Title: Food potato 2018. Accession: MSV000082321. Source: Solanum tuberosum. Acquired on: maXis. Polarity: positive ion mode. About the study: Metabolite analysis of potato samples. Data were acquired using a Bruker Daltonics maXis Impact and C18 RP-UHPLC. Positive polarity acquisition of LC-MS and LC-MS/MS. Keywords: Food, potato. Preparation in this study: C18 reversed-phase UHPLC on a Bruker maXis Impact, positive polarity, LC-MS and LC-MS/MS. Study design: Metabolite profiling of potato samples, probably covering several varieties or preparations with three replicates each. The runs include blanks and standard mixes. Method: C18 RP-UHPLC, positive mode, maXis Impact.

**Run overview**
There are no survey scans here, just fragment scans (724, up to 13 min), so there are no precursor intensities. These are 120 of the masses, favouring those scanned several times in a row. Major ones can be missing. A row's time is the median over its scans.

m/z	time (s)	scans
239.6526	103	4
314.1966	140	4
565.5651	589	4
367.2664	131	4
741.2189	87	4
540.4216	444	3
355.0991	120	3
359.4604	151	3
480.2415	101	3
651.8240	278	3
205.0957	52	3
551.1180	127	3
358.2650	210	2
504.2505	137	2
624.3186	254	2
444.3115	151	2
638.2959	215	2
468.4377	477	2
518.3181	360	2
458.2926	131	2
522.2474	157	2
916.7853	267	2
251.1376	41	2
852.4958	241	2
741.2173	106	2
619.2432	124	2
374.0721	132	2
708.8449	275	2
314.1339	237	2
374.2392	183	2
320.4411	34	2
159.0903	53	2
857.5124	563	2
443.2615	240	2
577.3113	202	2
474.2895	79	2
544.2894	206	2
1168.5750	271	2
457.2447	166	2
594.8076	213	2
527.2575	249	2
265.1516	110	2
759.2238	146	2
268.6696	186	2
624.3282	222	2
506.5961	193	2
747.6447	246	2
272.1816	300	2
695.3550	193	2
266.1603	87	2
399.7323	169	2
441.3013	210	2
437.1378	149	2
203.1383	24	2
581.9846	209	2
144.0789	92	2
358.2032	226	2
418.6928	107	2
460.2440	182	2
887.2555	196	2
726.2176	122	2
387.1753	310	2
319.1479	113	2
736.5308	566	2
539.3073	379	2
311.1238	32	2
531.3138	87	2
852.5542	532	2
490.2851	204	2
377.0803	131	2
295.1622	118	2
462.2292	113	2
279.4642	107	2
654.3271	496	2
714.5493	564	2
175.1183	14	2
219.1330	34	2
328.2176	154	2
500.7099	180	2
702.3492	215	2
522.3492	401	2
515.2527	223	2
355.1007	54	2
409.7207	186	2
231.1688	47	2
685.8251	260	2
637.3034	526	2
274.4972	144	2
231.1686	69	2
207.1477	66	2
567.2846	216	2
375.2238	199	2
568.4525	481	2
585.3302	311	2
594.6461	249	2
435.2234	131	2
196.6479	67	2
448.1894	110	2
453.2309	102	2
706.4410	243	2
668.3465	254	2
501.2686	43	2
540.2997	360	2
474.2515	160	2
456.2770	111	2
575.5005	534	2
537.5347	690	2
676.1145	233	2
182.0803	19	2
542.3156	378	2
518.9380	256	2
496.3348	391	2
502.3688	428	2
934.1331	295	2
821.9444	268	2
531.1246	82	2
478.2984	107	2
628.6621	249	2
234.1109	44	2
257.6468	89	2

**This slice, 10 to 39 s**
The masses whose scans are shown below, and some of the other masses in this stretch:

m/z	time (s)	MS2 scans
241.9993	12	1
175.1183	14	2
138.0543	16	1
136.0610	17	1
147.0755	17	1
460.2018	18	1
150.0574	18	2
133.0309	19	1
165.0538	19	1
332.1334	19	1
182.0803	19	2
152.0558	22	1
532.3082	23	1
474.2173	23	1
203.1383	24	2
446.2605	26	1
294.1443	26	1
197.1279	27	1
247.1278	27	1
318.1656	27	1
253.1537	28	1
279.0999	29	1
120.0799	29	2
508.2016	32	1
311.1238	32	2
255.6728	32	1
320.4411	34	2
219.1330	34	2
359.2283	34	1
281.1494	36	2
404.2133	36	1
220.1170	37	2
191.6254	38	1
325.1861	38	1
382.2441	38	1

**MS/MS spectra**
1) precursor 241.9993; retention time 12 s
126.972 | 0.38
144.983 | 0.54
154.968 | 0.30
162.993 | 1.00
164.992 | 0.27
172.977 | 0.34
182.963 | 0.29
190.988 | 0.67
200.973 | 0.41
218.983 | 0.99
Reads as inorganic or metal-containing ion. Confidence 0.80.

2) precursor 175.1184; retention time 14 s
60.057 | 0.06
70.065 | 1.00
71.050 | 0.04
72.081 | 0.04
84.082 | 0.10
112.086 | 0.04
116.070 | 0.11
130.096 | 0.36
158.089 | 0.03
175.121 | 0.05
Fragments: 130.096 C5H12N3O+, 70.065 C4H8N+. [M+H]+, C6H14N4O2, C(CNC(=N)N)CC(N)C(=O)O, Arginine [level 2]. (Organic acids and derivatives > Carboxylic acids and derivatives)

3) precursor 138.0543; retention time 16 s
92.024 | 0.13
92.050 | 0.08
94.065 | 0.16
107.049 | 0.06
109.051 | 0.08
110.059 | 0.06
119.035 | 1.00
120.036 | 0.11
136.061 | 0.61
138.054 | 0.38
Peaks explained: 110.059 C6H8NO+, 94.065 C6H8N+, 92.050 C6H6N+. The ion is C7H8NO2+. Confidence 1.00. Likely class: Pyridines and derivatives.

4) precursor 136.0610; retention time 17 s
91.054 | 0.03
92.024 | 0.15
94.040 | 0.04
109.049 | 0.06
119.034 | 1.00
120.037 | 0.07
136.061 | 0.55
The ion is C5H6N5+. Confidence 0.98. Likely class: Imidazopyrimidines.

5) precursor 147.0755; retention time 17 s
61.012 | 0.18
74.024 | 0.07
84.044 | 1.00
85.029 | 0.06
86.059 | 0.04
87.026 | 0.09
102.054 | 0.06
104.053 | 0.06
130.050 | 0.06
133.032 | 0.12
[M+H]+ of C5H10N2O3, probably Glutamine, NC(=O)CCC(N)C(=O)O. Confidence 0.71.
Structure candidates for C5H10N2O3 [M+H]+, most likely first:
- Glutamine, NC(=O)CCC(N)C(=O)O (0.71)
- not listed (0.29)

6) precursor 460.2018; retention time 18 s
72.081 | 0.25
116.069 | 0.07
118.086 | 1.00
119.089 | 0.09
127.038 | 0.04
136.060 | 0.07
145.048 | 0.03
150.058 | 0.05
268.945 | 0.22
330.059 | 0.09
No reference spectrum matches. No confident formula. Small ions: 118.086 C5H12NO2+, 116.069 C5H10NO2+, 72.081 C4H10N+.

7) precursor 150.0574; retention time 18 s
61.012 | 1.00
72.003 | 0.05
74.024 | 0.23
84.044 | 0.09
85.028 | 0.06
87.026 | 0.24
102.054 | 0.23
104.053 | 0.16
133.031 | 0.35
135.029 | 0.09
Best structure, with high confidence: Methionine, CSCCC(N)C(=O)O (C5H11NO2S, [M+H]+). Confidence 0.96. Likely class: Carboxylic acids and derivatives.
Structure candidates for C5H11NO2S [M+H]+, most likely first:
- Methionine, CSCCC(N)C(=O)O (0.96)
- not listed (0.04)

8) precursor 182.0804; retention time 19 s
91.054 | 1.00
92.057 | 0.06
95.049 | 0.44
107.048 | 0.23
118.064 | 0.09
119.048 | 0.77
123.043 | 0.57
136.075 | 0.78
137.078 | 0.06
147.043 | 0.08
Characteristic ions: 91.054 benzyl/tropylium. Putatively Tyrosine (C9H11NO3, [M+H]+): NC(Cc1ccc(O)cc1)C(=O)O Isomers are not excluded. (Carboxylic acids and derivatives)

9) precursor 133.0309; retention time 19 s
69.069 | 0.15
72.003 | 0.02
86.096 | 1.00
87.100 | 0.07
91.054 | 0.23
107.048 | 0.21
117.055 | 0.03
Comes out with scan 7, and the two masses fit one molecule, C5H11NO2S, as [M+H]+ there and [M+H-NH3]+ here. From this scan alone: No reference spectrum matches. No confident formula. Small ions: 69.069 C5H9+.

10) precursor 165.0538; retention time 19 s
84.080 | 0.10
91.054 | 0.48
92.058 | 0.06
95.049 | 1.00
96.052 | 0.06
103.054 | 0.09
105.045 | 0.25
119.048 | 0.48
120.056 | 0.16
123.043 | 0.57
The ion is best explained as C9H9O3+.

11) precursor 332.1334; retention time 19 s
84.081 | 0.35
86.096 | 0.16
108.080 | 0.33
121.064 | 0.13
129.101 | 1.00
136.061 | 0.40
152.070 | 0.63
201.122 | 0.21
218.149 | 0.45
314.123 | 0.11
The ion is C14H22NO8+. Confidence 0.96.

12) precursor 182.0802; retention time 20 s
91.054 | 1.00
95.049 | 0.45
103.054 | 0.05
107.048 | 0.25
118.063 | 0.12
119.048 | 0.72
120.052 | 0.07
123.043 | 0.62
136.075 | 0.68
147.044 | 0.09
[M+H]+, C9H11NO3, NC(Cc1ccc(O)cc1)C(=O)O, Tyrosine [level 2] Isomers are not excluded. Belongs to Carboxylic acids and derivatives.

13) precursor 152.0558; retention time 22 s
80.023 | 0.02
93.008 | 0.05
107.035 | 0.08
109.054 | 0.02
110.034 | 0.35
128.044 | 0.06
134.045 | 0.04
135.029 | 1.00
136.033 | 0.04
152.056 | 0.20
Level 2: guanine | C5H5N5O | [M+H]+ | Nc1nc(O)c2[nH]cnc2n1 The isomer Isoguanine (Nc1nc(=O)[nH]c2nc[nH]c12) fits about as well. Belongs to Organoheterocyclic compounds > Imidazopyrimidines.

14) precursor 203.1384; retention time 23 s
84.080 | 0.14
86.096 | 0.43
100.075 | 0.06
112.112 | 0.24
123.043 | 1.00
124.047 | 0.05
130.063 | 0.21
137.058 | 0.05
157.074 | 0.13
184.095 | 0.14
Assigned ions: 112.112 C7H14N+, 100.075 C5H10NO+, 86.096 C5H12N+, 84.080 C5H10N+. Ion formula probably C9H19N2O3+. Some main peaks are unassigned, so the spectrum may be mixed.

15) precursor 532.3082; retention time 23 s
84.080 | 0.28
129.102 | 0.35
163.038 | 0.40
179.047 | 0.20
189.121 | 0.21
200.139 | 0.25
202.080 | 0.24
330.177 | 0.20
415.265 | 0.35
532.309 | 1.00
Ion C22H42N7O8+, likely [M+H]+ of C22H41N7O8; structure open. Confidence 0.96. Likely class: Carboxylic acids and derivatives.

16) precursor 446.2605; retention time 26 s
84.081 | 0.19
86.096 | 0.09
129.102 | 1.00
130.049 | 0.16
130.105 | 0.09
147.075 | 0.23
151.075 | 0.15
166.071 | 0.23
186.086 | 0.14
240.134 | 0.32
Ion C19H36N5O7+, likely [M+H]+ of C19H35N5O7; structure open. Confidence 0.91.

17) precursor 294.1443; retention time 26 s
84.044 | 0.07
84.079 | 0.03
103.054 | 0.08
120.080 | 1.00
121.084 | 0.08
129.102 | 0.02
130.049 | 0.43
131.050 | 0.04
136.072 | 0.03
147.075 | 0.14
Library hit: Phe-Gln; C14H19N3O4; [M+H]+; NC(=O)CCC(NC(=O)C(N)Cc1ccccc1)C(=O)O. Regioisomers cannot be ruled out by MS2. Compound class: Organic acids and derivatives / Carboxylic acids and derivatives.

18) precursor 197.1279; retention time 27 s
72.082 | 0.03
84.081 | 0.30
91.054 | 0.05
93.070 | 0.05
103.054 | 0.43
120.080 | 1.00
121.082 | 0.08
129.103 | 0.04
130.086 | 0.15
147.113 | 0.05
[M+NH4]+ of C10H13NO2; a weak lead is Methyl l-phenylalaninate, COC(=O)C(N)Cc1ccccc1 or something close to it. Confidence 0.54.
Structure candidates for C10H13NO2 [M+NH4]+, most likely first:
- Methyl l-phenylalaninate, COC(=O)C(N)Cc1ccccc1 (0.43)
- N-(2-hydroxy-2-phenylethyl)acetamide, CC(=O)NCC(O)c1ccccc1 (0.04)
- not listed (0.53)

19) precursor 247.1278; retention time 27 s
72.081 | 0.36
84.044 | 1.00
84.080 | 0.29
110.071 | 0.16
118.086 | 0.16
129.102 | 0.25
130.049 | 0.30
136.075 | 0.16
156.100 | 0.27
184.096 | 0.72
Fragment formulas: 184.096 C9H14NO3+, 84.044 C4H6NO+, 72.081 C4H10N+. The ion is C10H19N2O5+. Confidence 1.00. Likely class: Carboxylic acids and derivatives. Possibly formed in the source.

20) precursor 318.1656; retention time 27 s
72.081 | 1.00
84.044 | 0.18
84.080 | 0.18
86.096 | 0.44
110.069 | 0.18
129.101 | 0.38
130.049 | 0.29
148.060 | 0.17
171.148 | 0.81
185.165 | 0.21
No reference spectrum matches. No confident formula. Small ions: 86.096 C5H12N+, 84.080 C5H10N+, 84.044 C4H6NO+, 72.081 C4H10N+.

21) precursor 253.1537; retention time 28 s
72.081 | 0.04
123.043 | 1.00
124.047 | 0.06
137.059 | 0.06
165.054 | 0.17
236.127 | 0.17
Fragments: 236.127 C13H18NO3+, 165.054 C9H9O3+, 137.059 C8H9O2+, 123.043 C7H7O2+, 72.081 C4H10N+. [M+H]+ of C13H20N2O3, probably N-(4-aminobutyl)-3-(3,4-dihydroxyphenyl)propanimidic acid, NCCCCNC(=O)CCc1ccc(O)c(O)c1. Confidence 0.73. Likely class: Phenols.
Structure candidates for C13H20N2O3 [M+H]+, most likely first:
- N-(4-aminobutyl)-3-(3,4-dihydroxyphenyl)propanimidic acid, NCCCCNC(=O)CCc1ccc(O)c(O)c1 (0.73)
- not listed (0.27)

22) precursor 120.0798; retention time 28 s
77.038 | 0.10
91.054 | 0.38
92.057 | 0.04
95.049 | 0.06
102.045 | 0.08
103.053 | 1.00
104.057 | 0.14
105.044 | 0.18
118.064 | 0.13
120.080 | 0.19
The ion is C8H10N+. Possibly formed in the source. Confidence 1.00.

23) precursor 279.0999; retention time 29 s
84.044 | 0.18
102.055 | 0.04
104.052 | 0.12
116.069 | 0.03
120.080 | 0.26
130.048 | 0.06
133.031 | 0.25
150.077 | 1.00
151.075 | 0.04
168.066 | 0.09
Tentatively gamma-Glutamylmethionine, CSCCC(NC(=O)CCC(N)C(=O)O)C(=O)O (C10H18N2O5S, [M+H]+). Confidence 0.67. Likely class: Carboxylic acids and derivatives.
Structure candidates for C10H18N2O5S [M+H]+, most likely first:
- gamma-Glutamylmethionine, CSCCC(NC(=O)CCC(N)C(=O)O)C(=O)O (0.67)
- not listed (0.33)

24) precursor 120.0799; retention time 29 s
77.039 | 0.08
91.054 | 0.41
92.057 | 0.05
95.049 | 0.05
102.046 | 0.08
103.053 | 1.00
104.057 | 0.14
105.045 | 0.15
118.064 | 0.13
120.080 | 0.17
Assigned product ions: 103.053 C8H7+, 91.054 C7H7+, 77.039 C6H5+. The ion is C8H10N+. Possibly formed in the source. Confidence 1.00.

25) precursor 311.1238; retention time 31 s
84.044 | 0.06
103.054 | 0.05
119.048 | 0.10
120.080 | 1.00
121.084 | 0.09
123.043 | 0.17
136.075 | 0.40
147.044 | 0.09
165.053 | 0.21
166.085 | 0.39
[M+H]+ of C14H18N2O6, probably Glutamyltyrosine, NC(CCC(=O)NC(Cc1ccc(O)cc1)C(=O)O)C(=O)O. Confidence 0.74. Likely class: Carboxylic acids and derivatives.
Structure candidates for C14H18N2O6 [M+H]+, most likely first:
- Glutamyltyrosine, NC(CCC(=O)NC(Cc1ccc(O)cc1)C(=O)O)C(=O)O (0.74)
- tyrosylglutamic acid, NC(Cc1ccc(O)cc1)C(=O)NC(CCC(=O)O)C(=O)O (0.03)
- not listed (0.23)

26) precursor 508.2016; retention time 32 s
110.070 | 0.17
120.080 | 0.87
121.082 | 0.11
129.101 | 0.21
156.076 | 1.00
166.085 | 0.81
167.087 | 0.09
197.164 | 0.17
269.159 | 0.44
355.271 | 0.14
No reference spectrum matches. No confident formula.

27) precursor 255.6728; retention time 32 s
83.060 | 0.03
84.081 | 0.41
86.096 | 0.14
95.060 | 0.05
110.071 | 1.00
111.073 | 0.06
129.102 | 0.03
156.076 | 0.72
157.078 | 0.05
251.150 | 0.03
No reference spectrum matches. No confident formula.

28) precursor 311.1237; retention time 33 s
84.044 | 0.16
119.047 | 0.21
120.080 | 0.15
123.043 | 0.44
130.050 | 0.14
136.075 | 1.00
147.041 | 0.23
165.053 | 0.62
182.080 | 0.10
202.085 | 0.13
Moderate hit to Glutamyltyrosine, NC(CCC(=O)NC(Cc1ccc(O)cc1)C(=O)O)C(=O)O; C14H18N2O6 as [M+H]+. The formula is firmer than the structure. Class: Organic acids and derivatives > Carboxylic acids and derivatives.

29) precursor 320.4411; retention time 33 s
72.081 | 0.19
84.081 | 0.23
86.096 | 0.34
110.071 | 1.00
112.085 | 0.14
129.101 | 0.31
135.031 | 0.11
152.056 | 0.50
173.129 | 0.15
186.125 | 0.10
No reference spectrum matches. No confident formula. Small ions: 86.096 C5H12N+, 84.081 C5H10N+, 72.081 C4H10N+.

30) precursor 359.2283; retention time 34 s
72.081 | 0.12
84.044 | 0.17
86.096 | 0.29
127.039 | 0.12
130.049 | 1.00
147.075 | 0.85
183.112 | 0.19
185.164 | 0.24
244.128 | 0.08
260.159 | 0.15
Assigned product ions: 185.164 C10H21N2O+, 147.075 C5H11N2O3+, 130.049 C5H8NO3+, 86.096 C5H12N+. [M+H]+ of C16H30N4O5; a weak lead is Val-Ile-Gln, CCC(C)C(NC(=O)C(N)C(C)C)C(=O)NC(CCC(N)=O)C(=O)O or something close to it. Confidence 0.50. Likely class: Polypeptides.

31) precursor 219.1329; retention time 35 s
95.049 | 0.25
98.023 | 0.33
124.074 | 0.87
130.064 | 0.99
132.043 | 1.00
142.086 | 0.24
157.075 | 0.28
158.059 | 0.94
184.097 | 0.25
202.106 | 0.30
Ion formula probably C9H19N2O4+. Confidence 0.67.
Structure candidates for C9H18N2O4 [M+H]+, most likely first:
- Pantothenamide, CC(C)(CO)C(O)C(=O)NCCC(N)=O (0.18)
- CC(C)(CN)C(O)C(=O)NCCC(=O)O (0.06)
- not listed (0.76)

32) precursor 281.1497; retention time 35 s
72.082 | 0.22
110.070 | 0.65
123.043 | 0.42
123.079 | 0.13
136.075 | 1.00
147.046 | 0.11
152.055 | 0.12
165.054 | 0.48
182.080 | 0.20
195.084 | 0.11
Ion C14H21N2O4+, likely [M+H]+ of C14H20N2O4; structure open. Confidence 0.91. Likely class: Carboxylic acids and derivatives.

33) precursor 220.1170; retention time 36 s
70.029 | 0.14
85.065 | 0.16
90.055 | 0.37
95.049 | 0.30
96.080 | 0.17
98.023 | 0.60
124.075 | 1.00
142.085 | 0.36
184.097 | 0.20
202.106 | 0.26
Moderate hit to pantothenic acid, CC(C)(CO)C(O)C(=O)NCCC(=O)O; C9H17NO5 as [M+H]+. The formula is firmer than the structure. (Organic oxygen compounds / Organooxygen compounds)

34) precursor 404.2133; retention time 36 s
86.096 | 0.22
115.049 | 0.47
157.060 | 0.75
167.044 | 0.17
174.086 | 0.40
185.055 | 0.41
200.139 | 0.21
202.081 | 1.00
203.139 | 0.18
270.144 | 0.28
Ion C16H30N5O7+, likely [M+H]+ of C16H29N5O7; structure open. Confidence 1.00.
Structure candidates for C16H29N5O7 [M+H]+, most likely first:
- CC(C)CC(NC(=O)C(CC(N)=O)NC(=O)C(N)CO)C(=O)NC(C)C(=O)O (in silico) (0.12)
- CCC(C)C(NC(=O)C(CC(N)=O)NC(=O)C(N)CO)C(=O)NC(C)C(=O)O (in silico) (0.04)
- not listed (0.84)

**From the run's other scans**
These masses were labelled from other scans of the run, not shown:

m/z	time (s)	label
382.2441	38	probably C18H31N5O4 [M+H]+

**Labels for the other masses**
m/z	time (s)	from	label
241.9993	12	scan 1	probably an inorganic or metal-containing ion
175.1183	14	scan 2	putatively Arginine, C6H14N4O2 [M+H]+
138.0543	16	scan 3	C7H8NO2+
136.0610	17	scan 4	C5H6N5+
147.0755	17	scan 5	likely Glutamine, C5H10N2O3 [M+H]+
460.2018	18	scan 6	unknown
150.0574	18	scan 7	Methionine, C5H11NO2S [M+H]+
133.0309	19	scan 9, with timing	probably [M+H-NH3]+ of the molecule that gives 150.0574 (Methionine)
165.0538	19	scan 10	C9H9O3+
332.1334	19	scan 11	C14H22NO8+
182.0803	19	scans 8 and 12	putatively Tyrosine, C9H11NO3 [M+H]+
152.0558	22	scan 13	putatively guanine or an isomer, C5H5N5O [M+H]+
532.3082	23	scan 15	probably C22H41N7O8 [M+H]+
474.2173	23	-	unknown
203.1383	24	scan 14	tentatively C9H19N2O3+ (the spectrum may be mixed)
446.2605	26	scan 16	probably C19H35N5O7 [M+H]+
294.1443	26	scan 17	putatively Phe-Gln, C14H19N3O4 [M+H]+
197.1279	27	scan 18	tentatively Methyl l-phenylalaninate or an isomer, C10H13NO2 [M+NH4]+
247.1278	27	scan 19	C10H19N2O5+
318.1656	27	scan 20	unknown
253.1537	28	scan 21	likely N-(4-aminobutyl)-3-(3,4-dihydroxyphenyl)propanimidic acid, C13H20N2O3 [M+H]+
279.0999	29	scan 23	tentatively gamma-Glutamylmethionine, C10H18N2O5S [M+H]+
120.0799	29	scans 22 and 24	C8H10N+
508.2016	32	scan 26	unknown
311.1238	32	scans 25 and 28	likely Glutamyltyrosine, C14H18N2O6 [M+H]+
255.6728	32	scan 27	unknown
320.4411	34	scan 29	unknown
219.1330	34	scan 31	tentatively C9H19N2O4+
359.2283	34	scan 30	tentatively Val-Ile-Gln or an isomer, C16H30N4O5 [M+H]+
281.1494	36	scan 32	probably C14H20N2O4 [M+H]+
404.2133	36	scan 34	probably C16H29N5O7 [M+H]+
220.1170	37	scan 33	tentatively pantothenic acid or an isomer, C9H17NO5 [M+H]+
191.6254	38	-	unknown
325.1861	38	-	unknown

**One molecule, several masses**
- At 18 s, 2 masses probably come from one molecule, Methionine (C5H11NO2S): 150.0574 [M+H]+ and 133.0309 [M+H-NH3]+.